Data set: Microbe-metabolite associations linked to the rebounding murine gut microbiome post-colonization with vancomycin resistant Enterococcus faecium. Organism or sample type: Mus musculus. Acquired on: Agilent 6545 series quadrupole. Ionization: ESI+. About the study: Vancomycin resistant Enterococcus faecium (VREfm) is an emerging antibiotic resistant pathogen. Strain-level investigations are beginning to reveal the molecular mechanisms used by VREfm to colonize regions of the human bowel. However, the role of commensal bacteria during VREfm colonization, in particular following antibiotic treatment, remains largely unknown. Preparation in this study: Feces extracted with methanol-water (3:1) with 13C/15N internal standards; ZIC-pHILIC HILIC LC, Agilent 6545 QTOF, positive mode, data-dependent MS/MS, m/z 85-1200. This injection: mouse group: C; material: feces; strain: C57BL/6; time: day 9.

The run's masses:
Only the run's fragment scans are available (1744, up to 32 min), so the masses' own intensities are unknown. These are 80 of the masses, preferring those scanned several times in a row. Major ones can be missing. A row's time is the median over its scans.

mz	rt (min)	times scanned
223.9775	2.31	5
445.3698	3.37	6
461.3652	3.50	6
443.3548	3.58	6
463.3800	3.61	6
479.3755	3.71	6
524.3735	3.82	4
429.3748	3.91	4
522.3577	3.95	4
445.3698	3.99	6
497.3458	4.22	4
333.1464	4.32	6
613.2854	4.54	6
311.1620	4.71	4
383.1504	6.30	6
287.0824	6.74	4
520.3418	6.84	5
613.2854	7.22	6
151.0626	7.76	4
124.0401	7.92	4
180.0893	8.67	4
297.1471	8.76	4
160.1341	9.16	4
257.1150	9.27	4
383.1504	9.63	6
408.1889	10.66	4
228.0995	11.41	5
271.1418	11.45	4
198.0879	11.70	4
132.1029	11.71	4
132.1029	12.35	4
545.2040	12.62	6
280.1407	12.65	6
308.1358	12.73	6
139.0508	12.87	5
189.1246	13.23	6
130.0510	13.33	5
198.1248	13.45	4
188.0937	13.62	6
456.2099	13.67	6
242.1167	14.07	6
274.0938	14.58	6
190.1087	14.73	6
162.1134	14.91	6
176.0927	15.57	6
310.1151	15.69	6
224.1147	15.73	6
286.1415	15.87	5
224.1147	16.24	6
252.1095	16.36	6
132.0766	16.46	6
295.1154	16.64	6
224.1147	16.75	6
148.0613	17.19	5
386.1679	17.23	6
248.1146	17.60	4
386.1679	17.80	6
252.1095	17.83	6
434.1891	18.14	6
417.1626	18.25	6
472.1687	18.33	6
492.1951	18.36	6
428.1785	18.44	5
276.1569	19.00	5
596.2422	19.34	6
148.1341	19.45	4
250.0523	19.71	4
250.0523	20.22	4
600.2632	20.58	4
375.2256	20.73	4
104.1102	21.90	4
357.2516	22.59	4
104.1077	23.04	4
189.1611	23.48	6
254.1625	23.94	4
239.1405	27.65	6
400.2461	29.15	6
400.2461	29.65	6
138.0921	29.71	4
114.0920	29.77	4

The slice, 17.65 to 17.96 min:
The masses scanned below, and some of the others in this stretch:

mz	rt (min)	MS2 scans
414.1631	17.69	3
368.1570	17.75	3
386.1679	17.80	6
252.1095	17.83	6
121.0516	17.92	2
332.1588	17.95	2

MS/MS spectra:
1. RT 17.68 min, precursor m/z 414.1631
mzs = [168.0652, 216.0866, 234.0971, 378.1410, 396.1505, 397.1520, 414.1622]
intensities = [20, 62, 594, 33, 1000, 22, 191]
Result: Ion C15H28NO12+, likely [M+H]+ of C15H27NO12; structure open.
Fragment ions: 414.1622 C15H28NO12+ precursor; 396.1505 C15H26NO11+ loss of H2O; 234.0971 C9H16NO6+ loss of C6H12O6; 216.0866 C9H14NO5+ loss of C6H14O7

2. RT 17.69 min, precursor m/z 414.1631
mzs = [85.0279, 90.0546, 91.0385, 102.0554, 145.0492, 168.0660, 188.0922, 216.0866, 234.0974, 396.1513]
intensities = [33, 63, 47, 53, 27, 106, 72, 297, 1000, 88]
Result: Ion C15H28NO12+, likely [M+H]+ of C15H27NO12; structure open.
Fragment ions: 234.0974 C9H16NO6+ loss of C6H12O6; 216.0866 C9H14NO5+ loss of C6H14O7; 188.0922 C8H14NO4+; 168.0660 C8H10NO3+; 102.0554 C4H8NO2+; 91.0385 C3H7O3+; 90.0546 C3H8NO2+

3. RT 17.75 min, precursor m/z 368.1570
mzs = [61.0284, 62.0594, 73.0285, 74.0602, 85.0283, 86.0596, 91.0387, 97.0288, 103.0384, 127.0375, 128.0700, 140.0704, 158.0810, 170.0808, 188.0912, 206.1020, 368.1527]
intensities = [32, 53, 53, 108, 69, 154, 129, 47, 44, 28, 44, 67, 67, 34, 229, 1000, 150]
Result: Best ion formula, uncertain: C14H26NO10+.
Fragment ions: 368.1527 C14H26NO10+ precursor; 206.1020 C8H16NO5+ loss of C6H10O5; 188.0912 C8H14NO4+ loss of C6H12O6; 158.0810 C7H12NO3+; 140.0704 C7H10NO2+; 128.0700 C6H10NO2+; 103.0384 C4H7O3+; 97.0288 C5H5O2+; 91.0387 C3H7O3+; 86.0596 C4H8NO+; 85.0283 C4H5O2+; 74.0602 C3H8NO+; 73.0285 C3H5O2+; 62.0594 C2H8NO+

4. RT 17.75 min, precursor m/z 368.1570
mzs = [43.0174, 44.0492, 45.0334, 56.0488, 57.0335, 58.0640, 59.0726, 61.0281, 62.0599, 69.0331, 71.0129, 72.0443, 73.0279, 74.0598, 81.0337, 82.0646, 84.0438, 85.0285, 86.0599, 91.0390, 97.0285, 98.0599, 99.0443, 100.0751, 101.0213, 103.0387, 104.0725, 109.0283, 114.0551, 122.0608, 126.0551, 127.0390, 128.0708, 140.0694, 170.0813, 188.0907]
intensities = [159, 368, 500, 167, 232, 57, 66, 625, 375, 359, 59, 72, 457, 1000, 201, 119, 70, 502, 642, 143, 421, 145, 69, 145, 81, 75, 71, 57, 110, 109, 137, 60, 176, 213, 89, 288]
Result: Ion formula C14H26NO10+; adduct and structure open. Another ion of the same compound would help confirm this.
Fragment ions: 188.0907 C8H14NO4+ loss of C6H12O6; 170.0813 C8H12NO3+ loss of C6H14O7; 140.0694 C7H10NO2+; 128.0708 C6H10NO2+; 127.0390 C6H7O3+; 126.0551 C6H8NO2+; 114.0551 C5H8NO2+; 109.0283 C6H5O2+; 103.0387 C4H7O3+; 100.0751 C5H10NO+; 99.0443 C5H7O2+; 98.0599 C5H8NO+; 97.0285 C5H5O2+; 91.0390 C3H7O3+; 86.0599 C4H8NO+; 85.0285 C4H5O2+; 84.0438 C4H6NO+; 82.0646 C5H8N+; 81.0337 C5H5O+; 74.0598 C3H8NO+; 73.0279 C3H5O2+; 72.0443 C3H6NO+; 71.0129 C3H3O2+; 69.0331 C4H5O+; 62.0599 C2H8NO+; 61.0281 C2H5O2+; 58.0640 C3H8N+; 57.0335 C3H5O+; 56.0488 C3H6N+; 45.0334 C2H5O+; 44.0492 C2H6N+; 43.0174 C2H3O+

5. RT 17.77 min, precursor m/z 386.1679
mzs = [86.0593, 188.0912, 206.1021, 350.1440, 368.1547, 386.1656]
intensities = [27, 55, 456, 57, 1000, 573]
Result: Ion C14H28NO11+, likely [M+H]+ of C14H27NO11; structure open. Likely class: Organooxygen compounds.
Structure candidates for C14H27NO11 [M+H]+, most likely first: NCCOC1C(O)OC(CO)C(OC2OC(CO)C(O)C(O)C2O)C1O, p=0.15; OCCNC1OC(CO)C(OC2OC(CO)C(O)C(O)C2O)C(O)C1O, p=0.03; something else, p=0.82
Fragment ions: 386.1656 C14H28NO11+ precursor; 368.1547 C14H26NO10+ loss of H2O; 350.1440 C14H24NO9+ loss of 2 H2O; 206.1021 C8H16NO5+ loss of C6H12O6; 188.0912 C8H14NO4+ loss of C6H14O7

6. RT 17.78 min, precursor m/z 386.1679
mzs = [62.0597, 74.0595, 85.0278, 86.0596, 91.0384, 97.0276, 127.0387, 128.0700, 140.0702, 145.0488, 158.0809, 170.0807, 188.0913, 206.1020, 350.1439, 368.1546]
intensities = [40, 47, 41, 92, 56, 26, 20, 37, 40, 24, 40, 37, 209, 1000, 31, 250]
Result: Ion formula C14H28NO11+; adduct and structure open. Likely class: Organooxygen compounds.
Fragment ions: 368.1546 C14H26NO10+ loss of H2O; 206.1020 C8H16NO5+ loss of C6H12O6; 188.0913 C8H14NO4+ loss of C6H14O7; 140.0702 C7H10NO2+; 91.0384 C3H7O3+; 86.0596 C4H8NO+; 85.0278 C4H5O2+; 74.0595 C3H8NO+; 62.0597 C2H8NO+

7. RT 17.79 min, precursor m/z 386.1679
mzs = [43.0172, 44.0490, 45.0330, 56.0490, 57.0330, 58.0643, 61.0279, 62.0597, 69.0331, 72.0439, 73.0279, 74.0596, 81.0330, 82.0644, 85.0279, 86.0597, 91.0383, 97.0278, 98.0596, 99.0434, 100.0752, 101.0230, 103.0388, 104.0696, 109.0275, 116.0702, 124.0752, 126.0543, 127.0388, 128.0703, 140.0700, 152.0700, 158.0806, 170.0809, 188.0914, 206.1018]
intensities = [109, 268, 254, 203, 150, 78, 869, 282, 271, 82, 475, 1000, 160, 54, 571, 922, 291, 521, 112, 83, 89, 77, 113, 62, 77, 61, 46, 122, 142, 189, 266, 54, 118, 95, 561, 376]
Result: Ion C14H28NO11+, likely [M+H]+ of C14H27NO11; structure open. Likely class: Organooxygen compounds.
Structure candidates for C14H27NO11 [M+H]+, most likely first: OCCNCC1(O)OCC(O)C(OC2OC(CO)C(O)C(O)C2O)C1O (in silico), p=0.09; NCCOC1OC(COC2OC(CO)C(O)C(O)C2O)C(O)C(O)C1O, p=0.05; OCC1OC(NCCOC2OC(CO)C(O)C(O)C2O)C(O)C(O)C1O, p=0.04; OCCNC1OC(CO)C(OC2OC(CO)C(O)C(O)C2O)C(O)C1O, p=0.04; OCCNCC1(O)OCC(O)C(O)C1OC1OC(CO)C(O)C(O)C1O (in silico), p=0.03; something else, p=0.75
Fragment ions: 206.1018 C8H16NO5+ loss of C6H12O6; 188.0914 C8H14NO4+ loss of C6H14O7; 170.0809 C8H12NO3+; 158.0806 C7H12NO3+; 152.0700 C8H10NO2+; 140.0700 C7H10NO2+; 128.0703 C6H10NO2+; 127.0388 C6H7O3+; 126.0543 C6H8NO2+; 124.0752 C7H10NO+; 116.0702 C5H10NO2+; 109.0275 C6H5O2+; 104.0696 C4H10NO2+; 103.0388 C4H7O3+; 101.0230 C4H5O3+; 100.0752 C5H10NO+; 99.0434 C5H7O2+; 98.0596 C5H8NO+; 97.0278 C5H5O2+; 91.0383 C3H7O3+; 86.0597 C4H8NO+; 85.0279 C4H5O2+; 82.0644 C5H8N+; 81.0330 C5H5O+; 74.0596 C3H8NO+; 73.0279 C3H5O2+; 72.0439 C3H6NO+; 69.0331 C4H5O+; 62.0597 C2H8NO+; 61.0279 C2H5O2+; 58.0643 C3H8N+; 57.0330 C3H5O+; 56.0490 C3H6N+; 45.0330 C2H5O+; 44.0490 C2H6N+; 43.0172 C2H3O+

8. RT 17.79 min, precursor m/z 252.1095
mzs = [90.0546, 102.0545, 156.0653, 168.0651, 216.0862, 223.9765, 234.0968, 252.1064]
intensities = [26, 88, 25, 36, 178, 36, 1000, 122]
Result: Ion C9H18NO7+, likely [M+H]+ of C9H17NO7; structure open. Likely class: Carboxylic acids and derivatives.
Structure candidates for C9H17NO7 [M+H]+, most likely first: N-(1-Deoxy-1-fructosyl)alanine, CC(NCC1(O)OC(CO)C(O)C1O)C(=O)O, p=0.11; N-(1-deoxy-fructopyranos-1-yl)-alanine betaine, CC(NCC1(O)OCC(O)C(O)C1O)C(=O)O, p=0.11; CC(NC(C=O)C(O)C(O)C(O)CO)C(=O)O, p=0.11; CC(NCC(=O)C(O)C(O)C(O)CO)C(=O)O, p=0.04; something else, p=0.63
Fragment ions: 252.1064 C9H18NO7+ precursor; 234.0968 C9H16NO6+ loss of H2O; 216.0862 C9H14NO5+ loss of 2 H2O; 102.0545 C4H8NO2+ loss of C5H10O5

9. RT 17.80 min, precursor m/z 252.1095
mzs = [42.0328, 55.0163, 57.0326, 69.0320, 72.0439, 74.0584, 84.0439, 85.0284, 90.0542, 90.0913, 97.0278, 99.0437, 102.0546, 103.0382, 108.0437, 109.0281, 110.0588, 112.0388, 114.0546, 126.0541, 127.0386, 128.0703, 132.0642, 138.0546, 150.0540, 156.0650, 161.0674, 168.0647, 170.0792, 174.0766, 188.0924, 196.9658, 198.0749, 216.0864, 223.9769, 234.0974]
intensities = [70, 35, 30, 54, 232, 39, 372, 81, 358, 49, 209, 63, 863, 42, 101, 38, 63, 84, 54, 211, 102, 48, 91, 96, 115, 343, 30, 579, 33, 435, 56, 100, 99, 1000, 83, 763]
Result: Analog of N-Acetyl-D-Mannosamine (CC(=O)NC(C=O)C(O)C(O)C(O)CO); mass difference +30.0106, +CH2O. Likely C9H17NO7, observed as [M+H]+. Treat the relationship as a lead only.
Fragment ions: 234.0974 C9H16NO6+ loss of H2O; 216.0864 C9H14NO5+ loss of 2 H2O; 198.0749 C9H12NO4+ loss of 3 H2O; 174.0766 C7H12NO4+ loss of C2H6O3; 168.0647 C8H10NO3+; 156.0650 C7H10NO3+; 150.0540 C8H8NO2+; 138.0546 C7H8NO2+; 128.0703 C6H10NO2+ loss of C3H8O5; 127.0386 C6H7O3+; 126.0541 C6H8NO2+; 114.0546 C5H8NO2+ loss of C4H10O5; 112.0388 C5H6NO2+; 110.0588 C6H8NO+; 109.0281 C6H5O2+; 108.0437 C6H6NO+; 103.0382 C4H7O3+ loss of C5H11NO4; 102.0546 C4H8NO2+ loss of C5H10O5; 99.0437 C5H7O2+ loss of C4H11NO5; 97.0278 C5H5O2+; 90.0542 C3H8NO2+ loss of C6H10O5; 85.0284 C4H5O2+ loss of C5H13NO5; 84.0439 C4H6NO+ loss of C5H12O6; 72.0439 C3H6NO+ loss of C6H12O6

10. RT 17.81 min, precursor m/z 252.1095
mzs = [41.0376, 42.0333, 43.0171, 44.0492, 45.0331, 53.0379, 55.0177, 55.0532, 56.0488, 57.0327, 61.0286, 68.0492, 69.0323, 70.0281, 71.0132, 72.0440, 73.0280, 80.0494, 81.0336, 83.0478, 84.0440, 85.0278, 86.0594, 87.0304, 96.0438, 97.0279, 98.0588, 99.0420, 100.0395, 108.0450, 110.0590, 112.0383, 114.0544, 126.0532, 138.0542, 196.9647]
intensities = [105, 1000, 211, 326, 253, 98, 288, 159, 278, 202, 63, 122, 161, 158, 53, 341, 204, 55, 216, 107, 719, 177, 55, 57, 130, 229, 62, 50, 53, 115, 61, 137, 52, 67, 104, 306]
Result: Ion C9H18NO7+, likely [M+H]+ of C9H17NO7; structure open.
Fragment ions: 138.0542 C7H8NO2+; 114.0544 C5H8NO2+ loss of C4H10O5; 112.0383 C5H6NO2+; 110.0590 C6H8NO+; 108.0450 C6H6NO+; 100.0395 C4H6NO2+ loss of C5H12O5; 98.0588 C5H8NO+ loss of C4H10O6; 97.0279 C5H5O2+; 96.0438 C5H6NO+; 86.0594 C4H8NO+ loss of C5H10O6; 85.0278 C4H5O2+ loss of C5H13NO5; 84.0440 C4H6NO+ loss of C5H12O6; 81.0336 C5H5O+; 80.0494 C5H6N+; 73.0280 C3H5O2+ loss of C6H13NO5; 72.0440 C3H6NO+ loss of C6H12O6; 71.0132 C3H3O2+ loss of C6H15NO5; 70.0281 C3H4NO+ loss of C6H14O6; 68.0492 C4H6N+ loss of C5H12O7; 61.0286 C2H5O2+ loss of C7H13NO5; 57.0327 C3H5O+ loss of C6H13NO6; 56.0488 C3H6N+ loss of C6H12O7; 55.0532 C4H7+ loss of C5H11NO7; 55.0177 C3H3O+ loss of C6H15NO6; 53.0379 C4H5+ loss of C5H13NO7; 45.0331 C2H5O+; 44.0492 C2H6N+; 43.0171 C2H3O+; 42.0333 C2H4N+; 41.0376 C3H5+

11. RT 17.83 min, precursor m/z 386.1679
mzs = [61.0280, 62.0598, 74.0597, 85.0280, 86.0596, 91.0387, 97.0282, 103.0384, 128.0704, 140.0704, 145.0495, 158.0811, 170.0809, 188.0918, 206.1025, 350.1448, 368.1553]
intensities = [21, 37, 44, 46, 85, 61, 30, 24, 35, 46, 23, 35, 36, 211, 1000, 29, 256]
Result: Ion formula C14H28NO11+; adduct and structure open. Likely class: Organooxygen compounds.
Fragment ions: 368.1553 C14H26NO10+ loss of H2O; 206.1025 C8H16NO5+ loss of C6H12O6; 188.0918 C8H14NO4+ loss of C6H14O7; 140.0704 C7H10NO2+; 91.0387 C3H7O3+; 86.0596 C4H8NO+; 85.0280 C4H5O2+; 74.0597 C3H8NO+

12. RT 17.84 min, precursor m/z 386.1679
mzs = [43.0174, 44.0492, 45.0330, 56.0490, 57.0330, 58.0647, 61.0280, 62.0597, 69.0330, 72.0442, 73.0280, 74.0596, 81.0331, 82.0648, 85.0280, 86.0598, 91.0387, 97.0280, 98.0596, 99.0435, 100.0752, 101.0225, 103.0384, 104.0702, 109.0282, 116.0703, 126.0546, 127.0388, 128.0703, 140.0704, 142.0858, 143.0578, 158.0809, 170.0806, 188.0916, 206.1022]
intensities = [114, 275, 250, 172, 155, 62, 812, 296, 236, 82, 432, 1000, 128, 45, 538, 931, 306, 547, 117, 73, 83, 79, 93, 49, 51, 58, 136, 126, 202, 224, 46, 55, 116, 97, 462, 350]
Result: Ion C14H28NO11+, likely [M+H]+ of C14H27NO11; structure open. Likely class: Organooxygen compounds.
Structure candidates for C14H27NO11 [M+H]+, most likely first: OCCNCC1(O)OCC(O)C(OC2OC(CO)C(O)C(O)C2O)C1O (in silico), p=0.09; NCCOC1OC(COC2OC(CO)C(O)C(O)C2O)C(O)C(O)C1O, p=0.05; OCC1OC(NCCOC2OC(CO)C(O)C(O)C2O)C(O)C(O)C1O, p=0.04; OCCNC1OC(CO)C(OC2OC(CO)C(O)C(O)C2O)C(O)C1O, p=0.04; OCCNCC1(O)OCC(O)C(O)C1OC1OC(CO)C(O)C(O)C1O (in silico), p=0.03; something else, p=0.75
Fragment ions: 206.1022 C8H16NO5+ loss of C6H12O6; 188.0916 C8H14NO4+ loss of C6H14O7; 170.0806 C8H12NO3+; 158.0809 C7H12NO3+; 142.0858 C7H12NO2+; 140.0704 C7H10NO2+; 128.0703 C6H10NO2+; 127.0388 C6H7O3+; 126.0546 C6H8NO2+; 116.0703 C5H10NO2+; 109.0282 C6H5O2+; 104.0702 C4H10NO2+; 103.0384 C4H7O3+; 101.0225 C4H5O3+; 100.0752 C5H10NO+; 99.0435 C5H7O2+; 98.0596 C5H8NO+; 97.0280 C5H5O2+; 91.0387 C3H7O3+; 86.0598 C4H8NO+; 85.0280 C4H5O2+; 82.0648 C5H8N+; 81.0331 C5H5O+; 74.0596 C3H8NO+; 73.0280 C3H5O2+; 72.0442 C3H6NO+; 69.0330 C4H5O+; 62.0597 C2H8NO+; 61.0280 C2H5O2+; 58.0647 C3H8N+; 57.0330 C3H5O+; 56.0490 C3H6N+; 45.0330 C2H5O+; 44.0492 C2H6N+; 43.0174 C2H3O+

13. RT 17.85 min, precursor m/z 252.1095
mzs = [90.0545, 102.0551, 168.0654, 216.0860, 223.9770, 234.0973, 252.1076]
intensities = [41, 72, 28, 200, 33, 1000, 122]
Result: Ion C9H18NO7+, likely [M+H]+ of C9H17NO7; structure open. Likely class: Carboxylic acids and derivatives.
Structure candidates for C9H17NO7 [M+H]+, most likely first: N-(1-Deoxy-1-fructosyl)alanine, CC(NCC1(O)OC(CO)C(O)C1O)C(=O)O, p=0.11; N-(1-deoxy-fructopyranos-1-yl)-alanine betaine, CC(NCC1(O)OCC(O)C(O)C1O)C(=O)O, p=0.11; CC(NC(C=O)C(O)C(O)C(O)CO)C(=O)O, p=0.11; CC(NCC(=O)C(O)C(O)C(O)CO)C(=O)O, p=0.04; something else, p=0.63
Fragment ions: 252.1076 C9H18NO7+ precursor; 234.0973 C9H16NO6+ loss of H2O; 216.0860 C9H14NO5+ loss of 2 H2O; 102.0551 C4H8NO2+ loss of C5H10O5; 90.0545 C3H8NO2+ loss of C6H10O5

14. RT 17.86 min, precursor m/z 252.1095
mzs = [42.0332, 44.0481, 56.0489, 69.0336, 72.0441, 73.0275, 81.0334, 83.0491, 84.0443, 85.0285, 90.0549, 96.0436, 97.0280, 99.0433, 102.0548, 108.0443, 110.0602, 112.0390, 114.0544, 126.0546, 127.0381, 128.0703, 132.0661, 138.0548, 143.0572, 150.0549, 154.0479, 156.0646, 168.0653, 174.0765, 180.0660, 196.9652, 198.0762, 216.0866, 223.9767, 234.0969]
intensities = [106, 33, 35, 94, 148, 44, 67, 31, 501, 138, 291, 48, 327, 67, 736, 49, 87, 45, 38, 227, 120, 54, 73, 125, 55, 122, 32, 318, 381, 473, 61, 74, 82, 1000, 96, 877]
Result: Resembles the [M+H]+ spectrum of N-Acetyl-D-Mannosamine (CC(=O)NC(C=O)C(O)C(O)C(O)CO, m/z 222.0972); the precursor differs by +CH2O. Ion C9H18NO7+, neutral C9H17NO7. The formula is firmer than the structure.
Fragment ions: 234.0969 C9H16NO6+ loss of H2O; 216.0866 C9H14NO5+ loss of 2 H2O; 198.0762 C9H12NO4+ loss of 3 H2O; 180.0660 C9H10NO3+; 174.0765 C7H12NO4+ loss of C2H6O3; 168.0653 C8H10NO3+; 156.0646 C7H10NO3+; 150.0549 C8H8NO2+; 138.0548 C7H8NO2+; 128.0703 C6H10NO2+ loss of C3H8O5; 127.0381 C6H7O3+; 126.0546 C6H8NO2+; 114.0544 C5H8NO2+ loss of C4H10O5; 112.0390 C5H6NO2+; 110.0602 C6H8NO+; 108.0443 C6H6NO+; 102.0548 C4H8NO2+ loss of C5H10O5; 99.0433 C5H7O2+ loss of C4H11NO5; 97.0280 C5H5O2+; 96.0436 C5H6NO+; 90.0549 C3H8NO2+ loss of C6H10O5; 85.0285 C4H5O2+ loss of C5H13NO5; 84.0443 C4H6NO+ loss of C5H12O6; 83.0491 C5H7O+ loss of C4H11NO6; 81.0334 C5H5O+; 73.0275 C3H5O2+ loss of C6H13NO5; 72.0441 C3H6NO+ loss of C6H12O6; 69.0336 C4H5O+ loss of C5H13NO6; 56.0489 C3H6N+ loss of C6H12O7

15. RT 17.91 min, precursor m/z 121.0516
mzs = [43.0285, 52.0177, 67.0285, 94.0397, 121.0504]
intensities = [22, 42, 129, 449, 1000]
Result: [M+H]+, C5H4N4, c1ncc2nc[nH]c2n1, Purine [level 2].
Fragment ions: 121.0504 C5H5N4+ precursor; 94.0397 C4H4N3+ loss of HCN; 67.0285 C3H3N2+ loss of C2H2N2; 52.0177 C3H2N+ loss of C2H3N3

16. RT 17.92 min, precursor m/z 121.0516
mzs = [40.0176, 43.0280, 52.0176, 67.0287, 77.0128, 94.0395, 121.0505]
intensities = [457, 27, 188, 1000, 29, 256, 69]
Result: [M+H]+ of Purine (C5H4N4); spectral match. [nH]1cnc2cncnc12.
Fragment ions: 121.0505 C5H5N4+ precursor; 94.0395 C4H4N3+ loss of HCN; 67.0287 C3H3N2+ loss of C2H2N2; 52.0176 C3H2N+ loss of C2H3N3; 40.0176 C2H2N+ loss of C3H3N3

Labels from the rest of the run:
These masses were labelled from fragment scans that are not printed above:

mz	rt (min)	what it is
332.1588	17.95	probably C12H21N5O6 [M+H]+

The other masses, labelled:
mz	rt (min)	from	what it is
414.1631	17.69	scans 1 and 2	probably C15H27NO12 [M+H]+
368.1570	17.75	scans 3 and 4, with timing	probably [M+H-H2O]+ of the molecule that gives 386.1679 (C14H27NO11)
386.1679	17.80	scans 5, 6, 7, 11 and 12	probably C14H27NO11 [M+H]+
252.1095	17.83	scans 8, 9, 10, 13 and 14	probably C9H17NO7 [M+H]+
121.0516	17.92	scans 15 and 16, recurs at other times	putatively Purine, C5H4N4 [M+H]+ (perhaps background, or a peak's tail)

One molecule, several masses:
- At 17.80 min, 2 masses probably come from one molecule, C14H27NO11: 386.1679 [M+H]+ and 368.1570 [M+H-H2O]+.